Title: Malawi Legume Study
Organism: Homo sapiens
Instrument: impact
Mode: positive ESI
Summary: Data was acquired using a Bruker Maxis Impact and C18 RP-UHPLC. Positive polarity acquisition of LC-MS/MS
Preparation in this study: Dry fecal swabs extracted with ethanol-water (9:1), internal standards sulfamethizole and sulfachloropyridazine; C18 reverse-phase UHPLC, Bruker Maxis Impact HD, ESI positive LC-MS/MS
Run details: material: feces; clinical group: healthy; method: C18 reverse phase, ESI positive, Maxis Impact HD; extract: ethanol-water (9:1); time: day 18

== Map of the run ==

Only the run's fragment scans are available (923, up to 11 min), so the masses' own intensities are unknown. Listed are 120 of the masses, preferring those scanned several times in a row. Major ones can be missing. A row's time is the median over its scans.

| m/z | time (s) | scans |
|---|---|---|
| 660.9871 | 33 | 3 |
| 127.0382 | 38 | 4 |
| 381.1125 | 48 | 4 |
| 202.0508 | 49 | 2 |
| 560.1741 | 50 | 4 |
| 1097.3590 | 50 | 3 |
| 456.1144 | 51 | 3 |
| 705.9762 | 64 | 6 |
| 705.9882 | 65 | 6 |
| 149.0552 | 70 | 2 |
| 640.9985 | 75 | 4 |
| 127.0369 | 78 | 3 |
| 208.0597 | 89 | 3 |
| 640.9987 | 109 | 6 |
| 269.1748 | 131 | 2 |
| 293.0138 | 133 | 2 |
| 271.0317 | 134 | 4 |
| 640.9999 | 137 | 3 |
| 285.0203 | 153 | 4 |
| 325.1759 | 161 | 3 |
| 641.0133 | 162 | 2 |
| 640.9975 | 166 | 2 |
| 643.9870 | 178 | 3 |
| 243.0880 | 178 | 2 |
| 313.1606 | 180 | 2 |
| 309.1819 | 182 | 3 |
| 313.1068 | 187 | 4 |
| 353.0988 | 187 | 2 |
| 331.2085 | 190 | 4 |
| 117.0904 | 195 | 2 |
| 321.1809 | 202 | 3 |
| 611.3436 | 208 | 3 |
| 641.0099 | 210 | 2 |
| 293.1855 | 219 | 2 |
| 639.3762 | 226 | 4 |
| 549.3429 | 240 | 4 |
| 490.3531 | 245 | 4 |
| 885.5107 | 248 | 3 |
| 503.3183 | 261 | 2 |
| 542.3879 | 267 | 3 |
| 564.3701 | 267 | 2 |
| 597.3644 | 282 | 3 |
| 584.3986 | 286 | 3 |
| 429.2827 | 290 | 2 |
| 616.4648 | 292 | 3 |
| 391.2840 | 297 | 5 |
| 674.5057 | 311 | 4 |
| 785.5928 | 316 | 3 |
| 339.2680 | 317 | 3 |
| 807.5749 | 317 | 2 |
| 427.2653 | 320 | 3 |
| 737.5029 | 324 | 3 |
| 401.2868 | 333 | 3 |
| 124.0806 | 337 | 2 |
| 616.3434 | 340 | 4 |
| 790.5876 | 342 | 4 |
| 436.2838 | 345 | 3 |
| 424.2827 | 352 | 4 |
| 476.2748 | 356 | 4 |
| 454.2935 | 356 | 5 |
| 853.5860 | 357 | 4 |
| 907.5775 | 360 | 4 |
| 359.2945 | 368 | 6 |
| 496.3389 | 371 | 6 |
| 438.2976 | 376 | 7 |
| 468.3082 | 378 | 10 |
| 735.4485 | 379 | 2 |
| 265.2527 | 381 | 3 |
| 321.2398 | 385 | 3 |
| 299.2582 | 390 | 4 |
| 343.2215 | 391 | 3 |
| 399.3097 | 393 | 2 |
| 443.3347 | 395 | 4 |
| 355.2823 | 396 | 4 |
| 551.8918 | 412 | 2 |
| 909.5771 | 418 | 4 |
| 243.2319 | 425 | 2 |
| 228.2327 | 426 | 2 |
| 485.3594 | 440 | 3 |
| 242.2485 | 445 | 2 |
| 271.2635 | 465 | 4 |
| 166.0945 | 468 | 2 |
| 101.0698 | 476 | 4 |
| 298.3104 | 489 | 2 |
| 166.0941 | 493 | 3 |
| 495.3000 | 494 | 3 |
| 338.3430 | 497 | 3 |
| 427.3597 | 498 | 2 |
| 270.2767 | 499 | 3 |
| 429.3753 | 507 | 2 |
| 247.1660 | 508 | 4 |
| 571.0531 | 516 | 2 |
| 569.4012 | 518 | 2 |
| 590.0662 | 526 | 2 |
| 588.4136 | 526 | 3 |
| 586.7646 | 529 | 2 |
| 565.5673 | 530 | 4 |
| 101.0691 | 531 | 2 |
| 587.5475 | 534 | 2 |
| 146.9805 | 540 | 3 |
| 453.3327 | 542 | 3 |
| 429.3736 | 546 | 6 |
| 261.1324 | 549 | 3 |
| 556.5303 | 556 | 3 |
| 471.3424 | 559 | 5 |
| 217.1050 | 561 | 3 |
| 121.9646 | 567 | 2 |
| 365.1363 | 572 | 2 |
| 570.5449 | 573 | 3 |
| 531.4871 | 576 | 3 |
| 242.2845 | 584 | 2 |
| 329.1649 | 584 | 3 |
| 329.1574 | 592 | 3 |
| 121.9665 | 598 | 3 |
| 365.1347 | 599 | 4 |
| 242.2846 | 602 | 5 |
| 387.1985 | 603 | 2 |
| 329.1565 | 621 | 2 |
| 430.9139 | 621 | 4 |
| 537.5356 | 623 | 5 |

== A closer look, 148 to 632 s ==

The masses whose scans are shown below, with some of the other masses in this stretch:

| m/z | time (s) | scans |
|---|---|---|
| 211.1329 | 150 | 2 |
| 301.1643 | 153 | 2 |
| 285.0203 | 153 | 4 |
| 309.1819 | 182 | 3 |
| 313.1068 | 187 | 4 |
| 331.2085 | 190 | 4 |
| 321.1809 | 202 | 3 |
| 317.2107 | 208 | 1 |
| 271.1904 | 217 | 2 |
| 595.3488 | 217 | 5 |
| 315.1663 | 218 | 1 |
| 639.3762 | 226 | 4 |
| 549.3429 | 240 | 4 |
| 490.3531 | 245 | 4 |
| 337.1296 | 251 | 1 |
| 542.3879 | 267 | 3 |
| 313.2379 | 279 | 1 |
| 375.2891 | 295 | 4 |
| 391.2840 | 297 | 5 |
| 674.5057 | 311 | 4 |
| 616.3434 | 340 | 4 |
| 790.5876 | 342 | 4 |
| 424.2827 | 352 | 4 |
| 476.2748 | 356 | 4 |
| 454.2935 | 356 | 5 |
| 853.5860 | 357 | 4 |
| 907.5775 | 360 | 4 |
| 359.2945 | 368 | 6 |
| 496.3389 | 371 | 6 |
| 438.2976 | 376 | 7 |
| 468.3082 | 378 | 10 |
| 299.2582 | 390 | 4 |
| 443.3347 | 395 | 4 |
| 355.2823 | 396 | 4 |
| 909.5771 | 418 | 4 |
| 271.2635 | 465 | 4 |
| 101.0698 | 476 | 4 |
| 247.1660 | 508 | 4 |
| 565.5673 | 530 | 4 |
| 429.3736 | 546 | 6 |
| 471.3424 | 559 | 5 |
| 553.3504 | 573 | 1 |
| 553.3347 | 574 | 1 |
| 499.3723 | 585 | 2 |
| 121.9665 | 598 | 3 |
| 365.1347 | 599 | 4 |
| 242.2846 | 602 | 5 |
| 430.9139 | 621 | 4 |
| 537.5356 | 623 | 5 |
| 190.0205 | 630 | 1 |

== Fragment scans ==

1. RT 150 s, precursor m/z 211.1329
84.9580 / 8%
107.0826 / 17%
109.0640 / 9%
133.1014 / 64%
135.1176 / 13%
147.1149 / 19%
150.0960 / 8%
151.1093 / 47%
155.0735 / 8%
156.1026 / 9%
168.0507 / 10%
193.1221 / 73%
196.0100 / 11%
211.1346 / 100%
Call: The ion is C12H19O3+.
Possible structures for C12H18O3 [M+H]+ (probability): Jasmonic acid, CCC=CCC1C(=O)CCC1CC(=O)O, p=0.07; Botryosphaerinone, CCC=CCC1CC(=O)CC1CC(=O)O, p=0.03; something else, p=0.90
Peak formulas, by exact mass: 109.0640 = C7H9O+ (C5H10O2 lost); 133.1014 = C10H13+ (C2H6O3 lost); 135.1176 = C10H15+ (C2H4O3 lost); 193.1221 = C12H17O2+ (H2O lost); 211.1346 = C12H19O3+ precursor

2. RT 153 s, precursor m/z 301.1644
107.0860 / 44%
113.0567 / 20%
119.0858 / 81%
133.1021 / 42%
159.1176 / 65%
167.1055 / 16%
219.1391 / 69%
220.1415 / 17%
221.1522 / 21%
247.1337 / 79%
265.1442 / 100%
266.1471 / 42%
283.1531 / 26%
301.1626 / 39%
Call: Best ion formula, uncertain: C15H25O6+.
Peak formulas, by exact mass: 107.0860 = C8H11+ (C7H14O6 lost); 119.0858 = C9H11+ (C6H14O6 lost); 133.1021 = C10H13+ (C5H12O6 lost); 159.1176 = C12H15+; 167.1055 = C10H15O2+ (C5H10O4 lost); 219.1391 = C14H19O2+; 221.1522 = C14H21O2+ (CH4O4 lost); 247.1337 = C15H19O3+ (3 H2O lost); 265.1442 = C15H21O4+ (2 H2O lost); 283.1531 = C15H23O5+ (H2O lost); 301.1626 = C15H25O6+ precursor

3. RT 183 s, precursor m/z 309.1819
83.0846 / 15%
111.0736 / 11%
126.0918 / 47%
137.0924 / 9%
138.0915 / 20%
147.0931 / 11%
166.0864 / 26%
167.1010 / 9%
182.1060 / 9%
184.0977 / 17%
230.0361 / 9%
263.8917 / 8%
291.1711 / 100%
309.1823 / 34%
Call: Ion C16H25N2O4+, likely [M+H]+ of C16H24N2O4; structure open.
Peak formulas, by exact mass: 83.0846 = C6H11+; 126.0918 = C7H12NO+ (C9H13NO3 lost); 137.0924 = C4H13N2O3+ (C12H12O lost); 138.0915 = C8H12NO+ (C8H13NO3 lost); 166.0864 = C9H12NO2+ (C7H13NO2 lost); 184.0977 = C9H14NO3+ (C7H11NO lost); 291.1711 = C16H23N2O3+ (H2O lost); 309.1823 = C16H25N2O4+ precursor

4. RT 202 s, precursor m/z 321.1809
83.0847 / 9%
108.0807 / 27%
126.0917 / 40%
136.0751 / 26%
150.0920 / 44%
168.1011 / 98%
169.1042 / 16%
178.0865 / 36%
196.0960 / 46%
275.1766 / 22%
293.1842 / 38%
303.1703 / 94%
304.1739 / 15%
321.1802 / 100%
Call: Ion C17H25N2O4+, likely [M+H]+ of C17H24N2O4; structure open.
Peak formulas, by exact mass: 83.0847 = C6H11+; 108.0807 = C7H10N+; 126.0917 = C7H12NO+ (C10H13NO3 lost); 136.0751 = C8H10NO+ (C9H15NO3 lost); 150.0920 = C9H12NO+ (C8H13NO3 lost); 168.1011 = C9H14NO2+ (C8H11NO2 lost); 178.0865 = C10H12NO2+ (C7H13NO2 lost); 196.0960 = C10H14NO3+ (C7H11NO lost); 275.1766 = C16H23N2O2+ (CH2O2 lost); 293.1842 = C16H25N2O3+ (CO lost); 303.1703 = C17H23N2O3+ (H2O lost); 321.1802 = C17H25N2O4+ precursor

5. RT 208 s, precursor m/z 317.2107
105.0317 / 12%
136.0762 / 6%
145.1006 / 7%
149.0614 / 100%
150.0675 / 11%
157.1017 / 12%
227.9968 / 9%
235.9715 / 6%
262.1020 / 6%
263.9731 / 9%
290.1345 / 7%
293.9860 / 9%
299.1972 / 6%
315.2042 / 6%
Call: Best ion formula, uncertain: C20H29O3+. Much of the strong signal is not assigned to this ion.

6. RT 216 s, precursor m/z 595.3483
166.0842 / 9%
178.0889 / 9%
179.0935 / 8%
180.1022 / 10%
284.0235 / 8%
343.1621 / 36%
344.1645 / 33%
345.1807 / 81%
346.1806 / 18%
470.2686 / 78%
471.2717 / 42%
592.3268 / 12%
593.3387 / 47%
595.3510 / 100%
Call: Best ion formula, uncertain: C33H47N4O6+.
Peak formulas, by exact mass: 179.0935 = C8H11N4O+; 180.1022 = C10H14NO2+; 343.1621 = C14H23N4O6+; 344.1645 = C23H22NO2+; 345.1807 = C19H25N2O4+; 346.1806 = C23H24NO2+; 471.2717 = C28H39O6+ (C5H8N4 lost); 595.3510 = C33H47N4O6+ precursor

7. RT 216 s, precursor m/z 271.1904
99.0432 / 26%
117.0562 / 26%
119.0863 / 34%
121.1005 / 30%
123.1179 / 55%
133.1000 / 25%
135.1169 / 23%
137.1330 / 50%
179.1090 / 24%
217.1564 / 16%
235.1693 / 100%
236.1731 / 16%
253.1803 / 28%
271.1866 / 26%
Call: Ion C15H27O4+, likely [M+H]+ of C15H26O4; structure open.
Peak formulas, by exact mass: 99.0432 = C5H7O2+ (C10H20O2 lost); 119.0863 = C9H11+; 121.1005 = C9H13+ (C6H14O4 lost); 123.1179 = C9H15+ (C6H12O4 lost); 133.1000 = C10H13+; 135.1169 = C10H15+ (C5H12O4 lost); 137.1330 = C10H17+ (C5H10O4 lost); 235.1693 = C15H23O2+ (2 H2O lost); 253.1803 = C15H25O3+ (H2O lost)

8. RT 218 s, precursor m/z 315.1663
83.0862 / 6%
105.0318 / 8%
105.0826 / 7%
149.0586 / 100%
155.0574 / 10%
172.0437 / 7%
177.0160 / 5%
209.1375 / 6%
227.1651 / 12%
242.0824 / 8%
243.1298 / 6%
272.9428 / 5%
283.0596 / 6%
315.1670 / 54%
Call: Best ion formula, uncertain: C16H24N2NaO3+. Another ion of the same compound would help confirm this.
Peak formulas, by exact mass: 83.0862 = C6H11+; 105.0318 = C5H6NaO+; 155.0574 = C8H8N2Na+ (C8H16O3 lost); 227.1651 = C13H23O3+ (C3HN2Na lost); 315.1670 = C16H24N2NaO3+ precursor

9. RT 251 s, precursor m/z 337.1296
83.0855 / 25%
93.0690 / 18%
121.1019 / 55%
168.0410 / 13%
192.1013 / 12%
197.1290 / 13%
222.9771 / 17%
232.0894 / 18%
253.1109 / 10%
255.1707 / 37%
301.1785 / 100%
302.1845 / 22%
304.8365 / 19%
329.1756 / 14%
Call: Fragments with one fitting formula: 121.1019 C9H13+, 83.0855 C6H11+.

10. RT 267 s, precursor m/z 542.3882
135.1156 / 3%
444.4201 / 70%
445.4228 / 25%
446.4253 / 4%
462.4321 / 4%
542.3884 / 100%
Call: Ion C30H56NO5S+, likely [M+H]+ of C30H55NO5S; structure open. Likely class: Steroids and steroid derivatives.
Peak formulas, by exact mass: 135.1156 = C10H15+; 444.4201 = C30H54NO+ (H2O4S lost); 462.4321 = C30H56NO2+ (SO3 lost); 542.3884 = C30H56NO5S+ precursor

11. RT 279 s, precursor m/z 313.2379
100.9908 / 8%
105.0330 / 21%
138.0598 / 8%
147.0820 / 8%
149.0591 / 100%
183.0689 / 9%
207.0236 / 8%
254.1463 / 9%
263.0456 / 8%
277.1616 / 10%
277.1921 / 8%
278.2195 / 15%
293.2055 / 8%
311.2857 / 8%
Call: Best ion formula, uncertain: C18H33O4+.
Peak formulas, by exact mass: 105.0330 = C7H5O+; 149.0591 = C9H9O2+

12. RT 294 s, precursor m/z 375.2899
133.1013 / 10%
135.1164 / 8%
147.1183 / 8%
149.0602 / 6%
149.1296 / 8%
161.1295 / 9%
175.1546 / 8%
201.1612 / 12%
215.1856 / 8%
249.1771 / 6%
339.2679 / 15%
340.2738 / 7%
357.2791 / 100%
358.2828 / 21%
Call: The ion is C24H39O3+.
Peak formulas, by exact mass: 133.1013 = C10H13+; 135.1164 = C10H15+; 149.0602 = C9H9O2+; 339.2679 = C24H35O+ (2 H2O lost); 357.2791 = C24H37O2+ (H2O lost)

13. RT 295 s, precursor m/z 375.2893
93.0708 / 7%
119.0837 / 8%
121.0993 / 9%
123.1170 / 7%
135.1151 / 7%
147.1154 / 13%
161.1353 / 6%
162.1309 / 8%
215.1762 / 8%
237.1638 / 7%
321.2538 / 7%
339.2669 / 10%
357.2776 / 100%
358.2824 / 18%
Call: The ion is C24H39O3+.
Peak formulas, by exact mass: 93.0708 = C7H9+; 123.1170 = C9H15+; 339.2669 = C24H35O+ (2 H2O lost); 357.2776 = C24H37O2+ (H2O lost)

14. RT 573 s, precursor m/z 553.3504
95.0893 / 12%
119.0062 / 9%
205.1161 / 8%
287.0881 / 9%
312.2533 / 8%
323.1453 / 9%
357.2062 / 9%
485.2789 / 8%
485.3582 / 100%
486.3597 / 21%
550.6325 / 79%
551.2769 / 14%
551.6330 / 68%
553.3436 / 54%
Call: Not annotated.

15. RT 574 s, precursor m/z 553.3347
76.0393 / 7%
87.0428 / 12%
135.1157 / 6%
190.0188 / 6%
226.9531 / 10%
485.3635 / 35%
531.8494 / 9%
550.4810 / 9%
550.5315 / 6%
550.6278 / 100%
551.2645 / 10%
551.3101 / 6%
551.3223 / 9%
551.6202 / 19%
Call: Fragments with one fitting formula: 76.0393 C2H6NO2+.

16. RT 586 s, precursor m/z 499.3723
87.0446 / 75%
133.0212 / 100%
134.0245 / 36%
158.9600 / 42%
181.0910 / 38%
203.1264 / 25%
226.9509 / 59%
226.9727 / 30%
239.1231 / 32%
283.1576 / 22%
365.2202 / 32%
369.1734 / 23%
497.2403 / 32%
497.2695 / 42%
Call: Fragments with one fitting formula: 87.0446 C4H7O2+.

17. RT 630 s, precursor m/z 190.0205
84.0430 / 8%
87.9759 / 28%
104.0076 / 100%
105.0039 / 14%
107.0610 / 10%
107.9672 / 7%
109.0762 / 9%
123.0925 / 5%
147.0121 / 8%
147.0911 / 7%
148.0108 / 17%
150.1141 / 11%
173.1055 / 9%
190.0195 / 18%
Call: Neutral losses: C2H2O to 148.0108.

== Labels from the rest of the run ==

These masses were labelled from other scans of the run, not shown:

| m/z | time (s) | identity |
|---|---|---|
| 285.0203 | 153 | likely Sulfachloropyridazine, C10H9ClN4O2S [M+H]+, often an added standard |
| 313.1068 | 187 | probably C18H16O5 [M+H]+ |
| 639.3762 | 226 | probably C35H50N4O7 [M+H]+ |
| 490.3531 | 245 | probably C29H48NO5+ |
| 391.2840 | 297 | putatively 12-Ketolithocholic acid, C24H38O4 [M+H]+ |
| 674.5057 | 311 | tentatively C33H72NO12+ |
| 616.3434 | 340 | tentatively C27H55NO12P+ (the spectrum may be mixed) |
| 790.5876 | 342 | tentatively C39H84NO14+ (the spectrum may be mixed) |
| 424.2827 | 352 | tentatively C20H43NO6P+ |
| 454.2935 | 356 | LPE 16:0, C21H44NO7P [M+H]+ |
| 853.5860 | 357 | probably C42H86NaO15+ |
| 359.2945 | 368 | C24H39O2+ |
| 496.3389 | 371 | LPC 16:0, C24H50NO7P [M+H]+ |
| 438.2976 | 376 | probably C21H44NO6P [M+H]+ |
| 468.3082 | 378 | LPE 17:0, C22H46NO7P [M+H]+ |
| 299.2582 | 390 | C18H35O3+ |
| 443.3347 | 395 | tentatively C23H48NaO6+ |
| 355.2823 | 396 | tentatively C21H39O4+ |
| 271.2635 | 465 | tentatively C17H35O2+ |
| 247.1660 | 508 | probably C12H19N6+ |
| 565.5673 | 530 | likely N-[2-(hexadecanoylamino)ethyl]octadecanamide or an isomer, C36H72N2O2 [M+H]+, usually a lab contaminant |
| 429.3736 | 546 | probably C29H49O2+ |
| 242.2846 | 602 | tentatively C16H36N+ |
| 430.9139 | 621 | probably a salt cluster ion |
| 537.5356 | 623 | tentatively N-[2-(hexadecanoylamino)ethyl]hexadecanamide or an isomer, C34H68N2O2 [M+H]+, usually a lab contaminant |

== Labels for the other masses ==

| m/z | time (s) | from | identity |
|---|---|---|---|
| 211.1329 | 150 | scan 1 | C12H19O3+ |
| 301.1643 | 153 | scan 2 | tentatively C15H25O6+ |
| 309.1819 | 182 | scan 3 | probably C16H24N2O4 [M+H]+ |
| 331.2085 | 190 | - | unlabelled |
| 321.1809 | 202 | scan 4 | probably C17H24N2O4 [M+H]+ |
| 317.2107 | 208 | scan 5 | tentatively C20H29O3+ (the spectrum may be mixed) |
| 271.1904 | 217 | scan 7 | probably C15H26O4 [M+H]+ |
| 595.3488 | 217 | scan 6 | tentatively C33H47N4O6+ |
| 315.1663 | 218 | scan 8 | tentatively C16H24N2NaO3+ |
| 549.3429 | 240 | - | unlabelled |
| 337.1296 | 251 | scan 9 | unlabelled |
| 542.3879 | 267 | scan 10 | probably C30H55NO5S [M+H]+ |
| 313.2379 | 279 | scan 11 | tentatively C18H33O4+ |
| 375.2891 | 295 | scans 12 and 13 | C24H39O3+ |
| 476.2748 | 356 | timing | probably [M+Na]+ of the molecule that gives 454.2935 (LPE 16:0) |
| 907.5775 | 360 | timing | probably [2M+H]+ of the molecule that gives 454.2935 (LPE 16:0) |
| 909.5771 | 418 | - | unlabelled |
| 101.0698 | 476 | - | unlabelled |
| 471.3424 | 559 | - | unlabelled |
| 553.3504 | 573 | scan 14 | unlabelled |
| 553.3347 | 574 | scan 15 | unlabelled |
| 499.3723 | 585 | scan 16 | unlabelled |
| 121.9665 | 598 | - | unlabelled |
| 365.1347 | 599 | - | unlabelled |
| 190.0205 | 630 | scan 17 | unlabelled |

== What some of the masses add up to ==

- At 356 s, 3 masses probably come from one molecule, LPE 16:0 (C21H44NO7P): 454.2935 [M+H]+, 476.2748 [M+Na]+ and 907.5775 [2M+H]+.